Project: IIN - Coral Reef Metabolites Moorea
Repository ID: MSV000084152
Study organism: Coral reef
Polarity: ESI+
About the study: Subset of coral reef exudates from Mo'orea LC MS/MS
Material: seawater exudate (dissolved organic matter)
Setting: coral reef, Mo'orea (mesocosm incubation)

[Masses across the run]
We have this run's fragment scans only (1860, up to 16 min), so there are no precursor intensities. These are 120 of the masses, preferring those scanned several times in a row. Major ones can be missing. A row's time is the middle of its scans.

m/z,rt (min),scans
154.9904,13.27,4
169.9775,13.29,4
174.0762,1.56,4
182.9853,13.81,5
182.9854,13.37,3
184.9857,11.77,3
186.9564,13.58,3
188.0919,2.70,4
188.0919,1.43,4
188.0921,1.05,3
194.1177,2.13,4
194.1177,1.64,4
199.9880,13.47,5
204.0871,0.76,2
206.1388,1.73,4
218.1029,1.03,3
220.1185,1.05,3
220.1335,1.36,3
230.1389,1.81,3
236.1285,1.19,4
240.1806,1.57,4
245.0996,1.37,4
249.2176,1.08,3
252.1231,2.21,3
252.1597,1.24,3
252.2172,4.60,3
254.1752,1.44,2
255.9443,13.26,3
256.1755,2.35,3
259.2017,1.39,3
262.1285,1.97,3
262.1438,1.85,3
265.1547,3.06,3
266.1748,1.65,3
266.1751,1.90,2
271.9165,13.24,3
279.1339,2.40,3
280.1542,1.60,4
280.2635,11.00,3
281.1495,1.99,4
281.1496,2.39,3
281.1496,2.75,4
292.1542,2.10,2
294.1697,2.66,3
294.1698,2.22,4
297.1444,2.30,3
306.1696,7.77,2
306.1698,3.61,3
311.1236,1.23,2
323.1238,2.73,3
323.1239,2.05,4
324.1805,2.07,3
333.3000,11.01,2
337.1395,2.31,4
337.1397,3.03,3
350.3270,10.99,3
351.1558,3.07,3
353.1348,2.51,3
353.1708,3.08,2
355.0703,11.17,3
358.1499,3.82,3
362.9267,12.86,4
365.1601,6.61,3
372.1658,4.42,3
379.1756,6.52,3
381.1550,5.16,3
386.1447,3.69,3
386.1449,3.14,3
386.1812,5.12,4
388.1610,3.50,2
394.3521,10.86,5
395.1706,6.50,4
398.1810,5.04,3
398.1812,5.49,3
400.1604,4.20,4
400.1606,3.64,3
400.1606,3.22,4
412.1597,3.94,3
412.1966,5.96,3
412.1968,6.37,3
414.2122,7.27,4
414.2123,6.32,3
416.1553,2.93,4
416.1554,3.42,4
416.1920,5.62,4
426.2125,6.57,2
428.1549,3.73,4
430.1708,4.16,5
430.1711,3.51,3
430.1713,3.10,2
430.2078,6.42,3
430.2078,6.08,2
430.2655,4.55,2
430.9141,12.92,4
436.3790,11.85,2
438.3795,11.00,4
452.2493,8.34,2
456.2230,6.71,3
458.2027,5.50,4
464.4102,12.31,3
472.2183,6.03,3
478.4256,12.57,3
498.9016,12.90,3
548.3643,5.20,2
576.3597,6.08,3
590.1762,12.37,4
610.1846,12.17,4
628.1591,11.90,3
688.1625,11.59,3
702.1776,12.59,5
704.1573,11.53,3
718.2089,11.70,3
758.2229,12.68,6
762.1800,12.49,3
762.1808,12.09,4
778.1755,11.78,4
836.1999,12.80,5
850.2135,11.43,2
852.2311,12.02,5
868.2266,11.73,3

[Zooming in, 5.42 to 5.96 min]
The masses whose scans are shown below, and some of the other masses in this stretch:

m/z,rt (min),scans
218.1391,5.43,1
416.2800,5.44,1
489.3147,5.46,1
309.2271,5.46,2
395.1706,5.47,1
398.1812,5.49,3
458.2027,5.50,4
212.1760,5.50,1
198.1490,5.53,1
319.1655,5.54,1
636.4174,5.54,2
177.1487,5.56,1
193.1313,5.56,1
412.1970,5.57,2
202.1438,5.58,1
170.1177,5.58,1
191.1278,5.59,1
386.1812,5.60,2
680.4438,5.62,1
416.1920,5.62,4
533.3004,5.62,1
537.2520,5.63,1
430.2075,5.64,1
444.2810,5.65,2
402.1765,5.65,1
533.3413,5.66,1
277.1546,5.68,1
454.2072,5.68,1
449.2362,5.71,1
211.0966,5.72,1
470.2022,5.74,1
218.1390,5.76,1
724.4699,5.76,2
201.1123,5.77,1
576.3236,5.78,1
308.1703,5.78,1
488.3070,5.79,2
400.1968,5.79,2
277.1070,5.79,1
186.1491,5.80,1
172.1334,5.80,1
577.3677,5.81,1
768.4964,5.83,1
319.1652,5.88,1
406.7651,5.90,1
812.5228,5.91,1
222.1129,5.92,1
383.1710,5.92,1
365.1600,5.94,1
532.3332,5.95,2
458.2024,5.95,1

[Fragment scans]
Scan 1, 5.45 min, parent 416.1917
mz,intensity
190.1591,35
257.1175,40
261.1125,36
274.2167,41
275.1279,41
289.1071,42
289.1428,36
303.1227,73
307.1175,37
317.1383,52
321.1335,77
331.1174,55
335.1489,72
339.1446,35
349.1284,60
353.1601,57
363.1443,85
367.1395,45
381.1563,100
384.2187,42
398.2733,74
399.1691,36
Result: The ion is C19H30NO9+.
Peaks:
- 190.1591: C13H20N+
- 257.1175: C16H17O3+
- 275.1279: C16H19O4+
- 289.1071: C16H17O5+
- 289.1428: C17H21O4+
- 303.1227: C17H19O5+
- 307.1175: C16H19O6+
- 317.1383: C18H21O5+
- 321.1335: C17H21O6+
- 331.1174: C18H19O6+
- 335.1489: C18H23O6+
- 339.1446: C17H23O7+ (loss of C2H7NO2)
- 349.1284: C18H21O7+
- 353.1601: C18H25O7+ (loss of CH5NO2)
- 363.1443: C19H23O7+ (loss of 2 H2O + NH3)
- 367.1395: C18H23O8+
- 381.1563: C19H25O8+ (loss of H2O + NH3)

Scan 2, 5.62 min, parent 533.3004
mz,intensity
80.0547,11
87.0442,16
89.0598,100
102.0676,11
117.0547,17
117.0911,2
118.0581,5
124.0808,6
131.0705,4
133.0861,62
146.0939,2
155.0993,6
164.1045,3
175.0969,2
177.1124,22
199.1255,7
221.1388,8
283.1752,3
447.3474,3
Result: Fragments with one fitting formula: 133.0861 C6H13O3+, 117.0547 C5H9O3+, 89.0598 C4H9O2+, 87.0442 C4H7O2+.

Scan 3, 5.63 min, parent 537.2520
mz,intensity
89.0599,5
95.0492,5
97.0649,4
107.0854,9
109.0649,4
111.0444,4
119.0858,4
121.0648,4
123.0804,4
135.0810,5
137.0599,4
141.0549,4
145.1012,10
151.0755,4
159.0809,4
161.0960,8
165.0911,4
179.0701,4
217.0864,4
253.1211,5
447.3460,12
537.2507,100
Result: Fragments with one fitting formula: 145.1012 C11H13+, 141.0549 C7H9O3+, 135.0810 C9H11O+, 123.0804 C8H11O+, 121.0648 C8H9O+, 119.0858 C9H11+, 111.0444 C6H7O2+, 109.0649 C7H9O+, 107.0854 C8H11+, 97.0649 C6H9O+, 95.0492 C6H7O+, 89.0599 C4H9O2+.

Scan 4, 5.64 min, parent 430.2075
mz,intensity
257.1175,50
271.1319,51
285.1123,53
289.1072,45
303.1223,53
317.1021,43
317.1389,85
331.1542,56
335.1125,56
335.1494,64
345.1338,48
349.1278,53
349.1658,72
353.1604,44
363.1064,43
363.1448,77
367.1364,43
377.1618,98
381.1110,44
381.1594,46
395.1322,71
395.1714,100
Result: C20H32NO9+; most likely C20H28O9 as [M+NH4]+. No structure assigned.
Peaks:
- 285.1123: C17H17O4+
- 303.1223: C17H19O5+
- 317.1021: C17H17O6+
- 317.1389: C18H21O5+
- 331.1542: C19H23O5+
- 335.1125: C17H19O7+
- 335.1494: C18H23O6+
- 345.1338: C19H21O6+
- 349.1278: C18H21O7+
- 349.1658: C19H25O6+
- 353.1604: C18H25O7+ (loss of C2H7NO2)
- 363.1448: C19H23O7+
- 395.1714: C20H27O8+ (loss of H2O + NH3)

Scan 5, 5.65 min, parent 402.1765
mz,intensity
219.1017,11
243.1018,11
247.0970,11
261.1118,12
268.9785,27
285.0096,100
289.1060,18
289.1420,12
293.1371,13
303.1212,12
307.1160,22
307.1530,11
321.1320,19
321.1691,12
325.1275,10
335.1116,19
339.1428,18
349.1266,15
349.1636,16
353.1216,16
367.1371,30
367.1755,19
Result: The ion is C18H28NO9+. This scan alone may not settle the call.

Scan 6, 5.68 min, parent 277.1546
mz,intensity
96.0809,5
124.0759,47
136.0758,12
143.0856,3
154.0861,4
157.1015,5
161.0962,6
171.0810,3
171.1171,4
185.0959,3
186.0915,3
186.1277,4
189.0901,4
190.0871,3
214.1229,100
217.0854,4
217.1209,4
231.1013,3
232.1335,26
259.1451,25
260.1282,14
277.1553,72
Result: The ion is C15H21N2O3+.
Peaks:
- 96.0809: C6H10N+
- 124.0759: C7H10NO+
- 136.0758: C8H10NO+
- 157.1015: C12H13+
- 161.0962: C11H13O+
- 171.1171: C13H15+
- 214.1229: C14H16NO+ (loss of CH5NO2)
- 232.1335: C14H18NO2+ (loss of CH3NO)
- 259.1451: C15H19N2O2+ (loss of H2O)
- 260.1282: C15H18NO3+ (loss of NH3)
- 277.1553: precursor

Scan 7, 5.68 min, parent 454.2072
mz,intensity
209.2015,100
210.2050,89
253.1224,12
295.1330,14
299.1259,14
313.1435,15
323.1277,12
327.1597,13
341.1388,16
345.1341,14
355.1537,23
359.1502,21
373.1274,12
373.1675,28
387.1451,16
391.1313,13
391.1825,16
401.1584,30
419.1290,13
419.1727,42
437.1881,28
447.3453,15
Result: Ion formula probably C23H28N5O5+.
Peaks:
- 253.1224: C17H17O2+
- 295.1330: C19H19O3+
- 299.1259: C16H17N3O3+•
- 313.1435: C19H21O4+
- 323.1277: C20H19O4+
- 345.1341: C20H17N4O2+
- 359.1502: C21H19N4O2+
- 373.1675: C22H21N4O2+
- 387.1451: C22H19N4O3+
- 419.1727: C23H23N4O4+ (loss of H2O + NH3)

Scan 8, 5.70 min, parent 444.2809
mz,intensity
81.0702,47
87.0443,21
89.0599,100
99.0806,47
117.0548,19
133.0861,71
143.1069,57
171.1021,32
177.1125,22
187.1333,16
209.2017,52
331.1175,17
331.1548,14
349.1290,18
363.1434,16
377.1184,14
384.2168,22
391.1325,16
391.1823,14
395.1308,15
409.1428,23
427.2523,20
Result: C19H42NO10+; most likely C19H38O10 as [M+NH4]+. No structure assigned.
Peaks:
- 81.0702: C6H9+
- 87.0443: C4H7O2+
- 89.0599: C4H9O2+
- 99.0806: C6H11O+
- 117.0548: C5H9O3+
- 133.0861: C6H13O3+
- 143.1069: C8H15O2+
- 171.1021: C9H15O3+
- 177.1125: C8H17O4+
- 187.1333: C10H19O3+

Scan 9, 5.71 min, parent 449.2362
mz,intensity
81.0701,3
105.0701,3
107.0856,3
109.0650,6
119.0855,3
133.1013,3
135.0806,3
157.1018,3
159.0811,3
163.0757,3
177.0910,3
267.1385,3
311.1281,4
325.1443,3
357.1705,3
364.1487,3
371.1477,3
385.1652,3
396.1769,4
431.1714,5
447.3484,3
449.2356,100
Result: Elutes with scan 8, and the two masses fit one molecule, C19H38O10, as [M+NH4]+ there and [M+Na]+ here. So this ion is probably C19H38NaO10+.
Peaks:
- 81.0701: C6H9+
- 105.0701: C8H9+
- 107.0856: C8H11+
- 109.0650: C7H9O+
- 119.0855: C9H11+
- 133.1013: C10H13+
- 135.0806: C9H11O+
- 157.1018: C12H13+
- 159.0811: C11H11O+
- 163.0757: C10H11O2+
- 177.0910: C11H13O2+
- 449.2356: precursor

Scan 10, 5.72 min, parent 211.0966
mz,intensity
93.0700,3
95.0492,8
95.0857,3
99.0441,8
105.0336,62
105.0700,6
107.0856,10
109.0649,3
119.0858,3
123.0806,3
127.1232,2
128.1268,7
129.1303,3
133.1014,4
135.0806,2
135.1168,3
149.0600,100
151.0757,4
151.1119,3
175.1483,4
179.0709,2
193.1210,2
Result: The ion is C11H15O4+. Likely class: Benzene and substituted derivatives.
Peaks:
- 95.0492: C6H7O+
- 99.0441: C5H7O2+
- 105.0336: C7H5O+
- 105.0700: C8H9+
- 107.0856: C8H11+
- 133.1014: C10H13+ (loss of CH2O4)
- 149.0600: C9H9O2+ (loss of C2H6O2)
- 151.0757: C9H11O2+ (loss of C2H4O2)

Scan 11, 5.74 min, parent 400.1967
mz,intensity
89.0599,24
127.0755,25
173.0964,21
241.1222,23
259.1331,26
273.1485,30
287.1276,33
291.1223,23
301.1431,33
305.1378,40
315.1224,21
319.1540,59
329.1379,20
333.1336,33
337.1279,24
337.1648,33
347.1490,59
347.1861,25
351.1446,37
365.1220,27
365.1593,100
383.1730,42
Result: C19H30NO8+; most likely C19H26O8 as [M+NH4]+. No structure assigned.
Peaks:
- 89.0599: C4H9O2+
- 127.0755: C7H11O2+
- 173.0964: C12H13O+
- 241.1222: C16H17O2+
- 259.1331: C16H19O3+
- 273.1485: C17H21O3+
- 287.1276: C17H19O4+
- 291.1223: C16H19O5+
- 301.1431: C18H21O4+
- 305.1378: C17H21O5+
- 315.1224: C18H19O5+
- 319.1540: C18H23O5+
- 329.1379: C19H21O5+
- 333.1336: C18H21O6+
- 337.1279: C17H21O7+
- 337.1648: C18H25O6+ (loss of CH5NO2)
- 347.1490: C19H23O6+ (loss of 2 H2O + NH3)
- 351.1446: C18H23O7+
- 365.1593: C19H25O7+ (loss of H2O + NH3)

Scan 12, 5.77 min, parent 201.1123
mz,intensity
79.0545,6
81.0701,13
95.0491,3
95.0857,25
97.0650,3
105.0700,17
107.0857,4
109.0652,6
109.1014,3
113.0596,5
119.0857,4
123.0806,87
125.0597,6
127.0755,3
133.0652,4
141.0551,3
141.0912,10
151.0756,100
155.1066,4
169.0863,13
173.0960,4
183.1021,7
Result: C10H17O4+; most likely C10H16O4 as [M+H]+. No structure assigned.
Peaks:
- 79.0545: C6H7+
- 81.0701: C6H9+
- 95.0857: C7H11+
- 105.0700: C8H9+
- 109.0652: C7H9O+ (loss of C3H8O3)
- 113.0596: C6H9O2+ (loss of C4H8O2)
- 123.0806: C8H11O+ (loss of C2H6O3)
- 125.0597: C7H9O2+ (loss of C3H8O2)
- 133.0652: C9H9O+
- 141.0912: C8H13O2+ (loss of C2H4O2)
- 151.0756: C9H11O2+
- 169.0863: C9H13O3+ (loss of CH4O)
- 183.1021: C10H15O3+ (loss of H2O)
Chance of each structure for C10H16O4 [M+H]+:
- COC(=O)C1C(CC=O)CC(O)C1C, p=13%
- COC(=O)C1CC2CCC1C(O)C2O, p=5%
- 2-(4-methoxycarbonylcyclohexyl)acetic acid, COC(=O)C1CCC(CC(=O)O)CC1, p=4%
- methyl 5-(5-oxooxolan-2-yl)pentanoate, COC(=O)CCCCC1CCC(=O)O1, p=3%
- other, p=75%

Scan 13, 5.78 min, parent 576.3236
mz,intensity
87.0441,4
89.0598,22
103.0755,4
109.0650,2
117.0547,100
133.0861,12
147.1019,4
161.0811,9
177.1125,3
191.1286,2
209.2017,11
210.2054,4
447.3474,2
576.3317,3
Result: C24H50NO14+; most likely C24H46O14 as [M+NH4]+. No structure assigned. Likely class: Carboxylic acids and derivatives.
Peaks:
- 89.0598: C4H9O2+
- 103.0755: C5H11O2+
- 117.0547: C5H9O3+
- 133.0861: C6H13O3+
- 147.1019: C7H15O3+
- 161.0811: C7H13O4+
Chance of each structure for C24H46O14 [M+NH4]+:
- O=C(O)CCOCCOCCOCCOCCOCCOCCOCCOCCOCCOCCC(=O)O, p=24%
- COC(=O)COCCOCCOCCOCCOCCOCCOCCOCCOCCOCC(=O)OC, p=22%
- other, p=54%

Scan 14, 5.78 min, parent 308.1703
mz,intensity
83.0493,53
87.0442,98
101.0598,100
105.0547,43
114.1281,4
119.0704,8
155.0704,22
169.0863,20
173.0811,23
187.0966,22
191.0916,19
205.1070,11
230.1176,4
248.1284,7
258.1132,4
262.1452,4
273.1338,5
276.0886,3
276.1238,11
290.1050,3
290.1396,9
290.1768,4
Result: C13H26NO7+; most likely C13H22O7 as [M+NH4]+. No structure assigned.
Peaks:
- 83.0493: C5H7O+
- 87.0442: C4H7O2+
- 101.0598: C5H9O2+
- 105.0547: C4H9O3+
- 119.0704: C5H11O3+
- 155.0704: C8H11O3+
- 169.0863: C9H13O3+
- 173.0811: C8H13O4+
- 187.0966: C9H15O4+
- 191.0916: C8H15O5+
- 205.1070: C9H17O5+
- 273.1338: C13H21O6+ (loss of H2O + NH3)
Chance of each structure for C13H22O7 [M+NH4]+:
- COC(=O)CC(C)OC(=O)CC(C)OC(=O)CC(C)O, p=12%
- 3-[3-(4-hydroxybutanoyloxy)pentanoyloxy]butanoic acid, CCC(CC(=O)OC(C)CC(=O)O)OC(=O)CCCO, p=4%
- other, p=84%

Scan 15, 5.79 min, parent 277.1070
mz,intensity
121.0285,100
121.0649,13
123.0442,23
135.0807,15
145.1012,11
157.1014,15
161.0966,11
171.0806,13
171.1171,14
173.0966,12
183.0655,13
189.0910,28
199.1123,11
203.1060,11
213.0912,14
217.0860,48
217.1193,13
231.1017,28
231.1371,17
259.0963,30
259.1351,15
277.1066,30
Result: The ion is C15H17O5+.
Peaks:
- 121.0285: C7H5O2+
- 121.0649: C8H9O+
- 123.0442: C7H7O2+
- 135.0807: C9H11O+
- 145.1012: C11H13+
- 157.1014: C12H13+
- 161.0966: C11H13O+
- 171.0806: C12H11O+
- 171.1171: C13H15+
- 173.0966: C12H13O+
- 183.0655: C9H11O4+ (loss of C6H6O)
- 189.0910: C12H13O2+ (loss of C3H4O3)
- 199.1123: C14H15O+ (loss of CH2O4)
- 203.1060: C13H15O2+ (loss of C2H2O3)
- 213.0912: C14H13O2+ (loss of CH2O2 + H2O)
- 217.0860: C13H13O3+ (loss of C2H4O2)
- 231.1017: C14H15O3+ (loss of CH2O2)
- 259.0963: C15H15O4+ (loss of H2O)
- 277.1066: precursor

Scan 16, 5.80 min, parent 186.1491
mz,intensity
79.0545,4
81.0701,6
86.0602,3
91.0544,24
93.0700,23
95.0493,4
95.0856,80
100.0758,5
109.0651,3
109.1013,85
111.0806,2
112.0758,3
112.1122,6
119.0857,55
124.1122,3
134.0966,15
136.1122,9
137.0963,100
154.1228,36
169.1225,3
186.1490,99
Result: The ion is C10H20NO2+.
Peaks:
- 81.0701: C6H9+
- 91.0544: C7H7+
- 93.0700: C7H9+
- 95.0856: C7H11+ (loss of C3H9NO2)
- 100.0758: C5H10NO+ (loss of C5H10O)
- 109.1013: C8H13+ (loss of C2H7NO2)
- 112.1122: C7H14N+ (loss of C3H6O2)
- 119.0857: C9H11+
- 134.0966: C9H12N+
- 136.1122: C9H14N+
- 137.0963: C9H13O+
- 154.1228: C9H16NO+ (loss of CH4O)
- 186.1490: precursor

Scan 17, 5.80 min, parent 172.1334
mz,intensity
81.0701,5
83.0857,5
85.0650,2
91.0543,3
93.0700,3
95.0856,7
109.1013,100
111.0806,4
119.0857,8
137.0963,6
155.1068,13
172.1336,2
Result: C9H18NO2+; most likely C9H14O2 as [M+NH4]+. No structure assigned.
Peaks:
- 81.0701: C6H9+ (loss of C3H9NO2)
- 83.0857: C6H11+ (loss of C3H7NO2)
- 95.0856: C7H11+ (loss of C2H7NO2)
- 109.1013: C8H13+ (loss of CH5NO2)
- 119.0857: C9H11+ (loss of 2 H2O + NH3)
- 137.0963: C9H13O+ (loss of H2O + NH3)
- 155.1068: C9H15O2+ (loss of NH3)
- 172.1336: precursor

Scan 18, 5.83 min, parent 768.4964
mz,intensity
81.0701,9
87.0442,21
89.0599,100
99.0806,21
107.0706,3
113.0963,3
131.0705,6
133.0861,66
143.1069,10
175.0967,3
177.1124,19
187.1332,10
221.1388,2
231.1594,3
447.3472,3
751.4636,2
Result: C34H74NO17+; most likely C34H70O17 as [M+NH4]+. No structure assigned. Likely class: Organooxygen compounds.
Peaks:
- 81.0701: C6H9+
- 87.0442: C4H7O2+
- 89.0599: C4H9O2+
- 99.0806: C6H11O+
- 131.0705: C6H11O3+
- 133.0861: C6H13O3+
- 143.1069: C8H15O2+
- 177.1124: C8H17O4+
- 187.1332: C10H19O3+
Chance of each structure for C34H70O17 [M+NH4]+:
- CCC(CO)(COCCOCCOCCOCCOCCOCCOCCO)COCCOCCOCCOCCOCCOCCOCCO (in silico), p=7%
- CCC(COCCOCCOCCOCCO)(COCCOCCOCCOCCOCCO)COCCOCCOCCOCCOCCO (in silico), p=4%
- other, p=89%

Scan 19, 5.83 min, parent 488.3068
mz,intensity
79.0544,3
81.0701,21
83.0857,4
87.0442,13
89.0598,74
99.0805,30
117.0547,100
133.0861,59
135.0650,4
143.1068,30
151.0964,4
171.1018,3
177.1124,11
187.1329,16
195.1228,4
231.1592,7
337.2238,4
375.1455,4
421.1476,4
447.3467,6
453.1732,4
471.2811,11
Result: C21H46NO11+; most likely C21H42O11 as [M+NH4]+. No structure assigned.
Peaks:
- 81.0701: C6H9+
- 87.0442: C4H7O2+
- 89.0598: C4H9O2+
- 99.0805: C6H11O+
- 117.0547: C5H9O3+
- 133.0861: C6H13O3+
- 143.1068: C8H15O2+
- 177.1124: C8H17O4+
- 187.1329: C10H19O3+
- 231.1592: C12H23O4+
- 471.2811: C21H43O11+ (loss of NH3)

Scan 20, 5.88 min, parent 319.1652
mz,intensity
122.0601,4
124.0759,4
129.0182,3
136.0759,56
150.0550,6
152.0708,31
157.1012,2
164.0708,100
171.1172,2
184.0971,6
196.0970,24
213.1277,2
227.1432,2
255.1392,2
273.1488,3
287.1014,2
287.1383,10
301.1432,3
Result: C17H23N2O4+; most likely C17H22N2O4 as [M+H]+. No structure assigned.
Peaks:
- 122.0601: C7H8NO+
- 124.0759: C7H10NO+
- 136.0759: C8H10NO+
- 150.0550: C8H8NO2+
- 152.0708: C8H10NO2+
- 164.0708: C9H10NO2+
- 184.0971: C9H14NO3+
- 196.0970: C10H14NO3+
- 287.1383: C16H19N2O3+ (loss of CH4O)

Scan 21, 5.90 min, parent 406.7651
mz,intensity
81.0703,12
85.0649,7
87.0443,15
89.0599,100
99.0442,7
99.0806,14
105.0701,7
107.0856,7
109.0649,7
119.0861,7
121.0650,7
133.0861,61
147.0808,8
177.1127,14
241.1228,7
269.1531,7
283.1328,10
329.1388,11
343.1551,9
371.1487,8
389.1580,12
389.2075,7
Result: Fragments with one fitting formula: 133.0861 C6H13O3+, 121.0650 C8H9O+, 119.0861 C9H11+, 109.0649 C7H9O+, 107.0856 C8H11+, 105.0701 C8H9+, 99.0806 C6H11O+, 99.0442 C5H7O2+, 89.0599 C4H9O2+, 87.0443 C4H7O2+, 85.0649 C5H9O+, 81.0703 C6H9+.

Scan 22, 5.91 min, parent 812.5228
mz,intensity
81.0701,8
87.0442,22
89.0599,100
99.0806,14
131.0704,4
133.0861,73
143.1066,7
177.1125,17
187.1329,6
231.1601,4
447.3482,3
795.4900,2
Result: C36H78NO18+; most likely C36H74O18 as [M+NH4]+. No structure assigned. Likely class: Organooxygen compounds.
Peaks:
- 81.0701: C6H9+
- 87.0442: C4H7O2+
- 89.0599: C4H9O2+
- 99.0806: C6H11O+
- 133.0861: C6H13O3+
- 143.1066: C8H15O2+
- 177.1125: C8H17O4+
- 187.1329: C10H19O3+
- 231.1601: C12H23O4+

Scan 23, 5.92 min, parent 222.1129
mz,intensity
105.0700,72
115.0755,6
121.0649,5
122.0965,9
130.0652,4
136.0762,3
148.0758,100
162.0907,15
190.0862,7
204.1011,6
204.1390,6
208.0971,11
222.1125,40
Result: C12H16NO3+; most likely C12H15NO3 as [M+H]+. No structure assigned. Likely class: Fatty Acyls.
Peaks:
- 105.0700: C8H9+
- 115.0755: C6H11O2+
- 121.0649: C8H9O+
- 122.0965: C8H12N+
- 148.0758: C9H10NO+ (loss of C3H6O2)
- 162.0907: C10H12NO+ (loss of C2H4O2)
- 190.0862: C11H12NO2+ (loss of CH4O)
- 208.0971: C11H14NO3+ (loss of CH2)
- 222.1125: precursor
Chance of each structure for C12H15NO3 [M+H]+:
- methyl 3-oxo-3-(2-phenylethylamino)propanoate, COC(=O)CC(=O)NCCc1ccccc1, p=18%
- O=C(O)CCC(=O)NCCc1ccccc1, p=4%
- other, p=78%

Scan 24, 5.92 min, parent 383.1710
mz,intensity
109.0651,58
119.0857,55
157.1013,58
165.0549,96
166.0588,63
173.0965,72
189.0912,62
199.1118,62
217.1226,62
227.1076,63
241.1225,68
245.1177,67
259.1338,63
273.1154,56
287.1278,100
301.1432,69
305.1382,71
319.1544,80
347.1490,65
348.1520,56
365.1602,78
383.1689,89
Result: C19H27O8+; most likely C19H26O8 as [M+H]+. No structure assigned.
Peaks:
- 109.0651: C7H9O+
- 119.0857: C9H11+
- 157.1013: C12H13+
- 165.0549: C9H9O3+
- 173.0965: C12H13O+
- 189.0912: C12H13O2+
- 199.1118: C14H15O+
- 217.1226: C14H17O2+
- 241.1225: C16H17O2+
- 245.1177: C15H17O3+
- 259.1338: C16H19O3+
- 287.1278: C17H19O4+
- 301.1432: C18H21O4+
- 305.1382: C17H21O5+ (loss of C2H6O3)
- 319.1544: C18H23O5+ (loss of CH2O2 + H2O)
- 347.1490: C19H23O6+ (loss of 2 H2O)
- 365.1602: C19H25O7+ (loss of H2O)
- 383.1689: precursor

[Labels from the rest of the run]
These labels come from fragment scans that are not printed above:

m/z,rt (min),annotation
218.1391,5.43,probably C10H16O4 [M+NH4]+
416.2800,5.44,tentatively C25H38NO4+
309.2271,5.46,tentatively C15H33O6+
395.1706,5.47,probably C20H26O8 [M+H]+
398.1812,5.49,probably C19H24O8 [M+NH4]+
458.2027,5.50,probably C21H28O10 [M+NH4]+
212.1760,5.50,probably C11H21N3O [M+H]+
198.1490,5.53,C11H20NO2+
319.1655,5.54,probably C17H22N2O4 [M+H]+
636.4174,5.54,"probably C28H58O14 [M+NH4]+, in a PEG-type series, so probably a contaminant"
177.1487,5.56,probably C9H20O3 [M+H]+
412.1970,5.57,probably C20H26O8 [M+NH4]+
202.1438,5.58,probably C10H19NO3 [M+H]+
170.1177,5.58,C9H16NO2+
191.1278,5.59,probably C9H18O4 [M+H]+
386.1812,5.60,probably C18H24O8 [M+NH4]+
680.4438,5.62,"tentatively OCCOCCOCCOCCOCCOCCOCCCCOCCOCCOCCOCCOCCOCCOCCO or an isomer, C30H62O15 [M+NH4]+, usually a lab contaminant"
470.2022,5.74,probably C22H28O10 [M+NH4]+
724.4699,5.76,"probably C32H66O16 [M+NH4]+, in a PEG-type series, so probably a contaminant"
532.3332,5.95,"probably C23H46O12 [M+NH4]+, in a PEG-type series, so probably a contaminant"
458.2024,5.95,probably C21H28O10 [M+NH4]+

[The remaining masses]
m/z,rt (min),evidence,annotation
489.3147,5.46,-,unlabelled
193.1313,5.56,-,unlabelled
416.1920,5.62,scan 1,C19H30NO9+
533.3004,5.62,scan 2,unlabelled
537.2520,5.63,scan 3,unlabelled
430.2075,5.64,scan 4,probably C20H28O9 [M+NH4]+
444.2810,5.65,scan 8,"probably C19H38O10 [M+NH4]+, in a PEG-type series, so probably a contaminant"
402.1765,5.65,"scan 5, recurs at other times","probably C18H28NO9+ (perhaps background, or a peak's tail)"
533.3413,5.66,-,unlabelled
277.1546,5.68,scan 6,C15H21N2O3+
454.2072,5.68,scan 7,tentatively C23H28N5O5+
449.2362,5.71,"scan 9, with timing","probably [M+Na]+ of the molecule that gives 444.2810 (C19H38O10), in a PEG-type series, so probably a contaminant"
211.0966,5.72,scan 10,C11H15O4+
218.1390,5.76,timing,probably [M+NH4]+ of the molecule that gives 201.1123 (C10H16O4)
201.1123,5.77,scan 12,probably C10H16O4 [M+H]+
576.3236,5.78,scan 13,probably C24H46O14 [M+NH4]+
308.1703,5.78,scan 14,probably C13H22O7 [M+NH4]+
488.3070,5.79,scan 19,"probably C21H42O11 [M+NH4]+, in a PEG-type series, so probably a contaminant"
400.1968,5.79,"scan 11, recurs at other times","probably C19H26O8 [M+NH4]+ (perhaps background, or a peak's tail)"
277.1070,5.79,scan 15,C15H17O5+
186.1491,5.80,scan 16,C10H20NO2+
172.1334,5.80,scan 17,probably C9H14O2 [M+NH4]+
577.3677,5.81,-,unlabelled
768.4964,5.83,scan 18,"probably C34H70O17 [M+NH4]+, in a PEG-type series, so probably a contaminant"
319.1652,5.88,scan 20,probably C17H22N2O4 [M+H]+
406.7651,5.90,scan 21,unlabelled
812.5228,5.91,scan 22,"probably C36H74O18 [M+NH4]+, in a PEG-type series, so probably a contaminant"
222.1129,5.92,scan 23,probably C12H15NO3 [M+H]+
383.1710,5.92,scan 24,probably C19H26O8 [M+H]+
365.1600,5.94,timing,probably [M+H-H2O]+ of the molecule that gives 383.1710 (C19H26O8)

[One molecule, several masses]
- At 5.65 min, 2 masses probably come from one molecule, C19H38O10, in a PEG-type series, so probably a contaminant: 444.2810 [M+NH4]+ and 449.2362 [M+Na]+.
- At 5.77 min, 2 masses probably come from one molecule, C10H16O4: 201.1123 [M+H]+ and 218.1390 [M+NH4]+.
- At 5.92 min, 2 masses probably come from one molecule, C19H26O8: 383.1710 [M+H]+ and 365.1600 [M+H-H2O]+.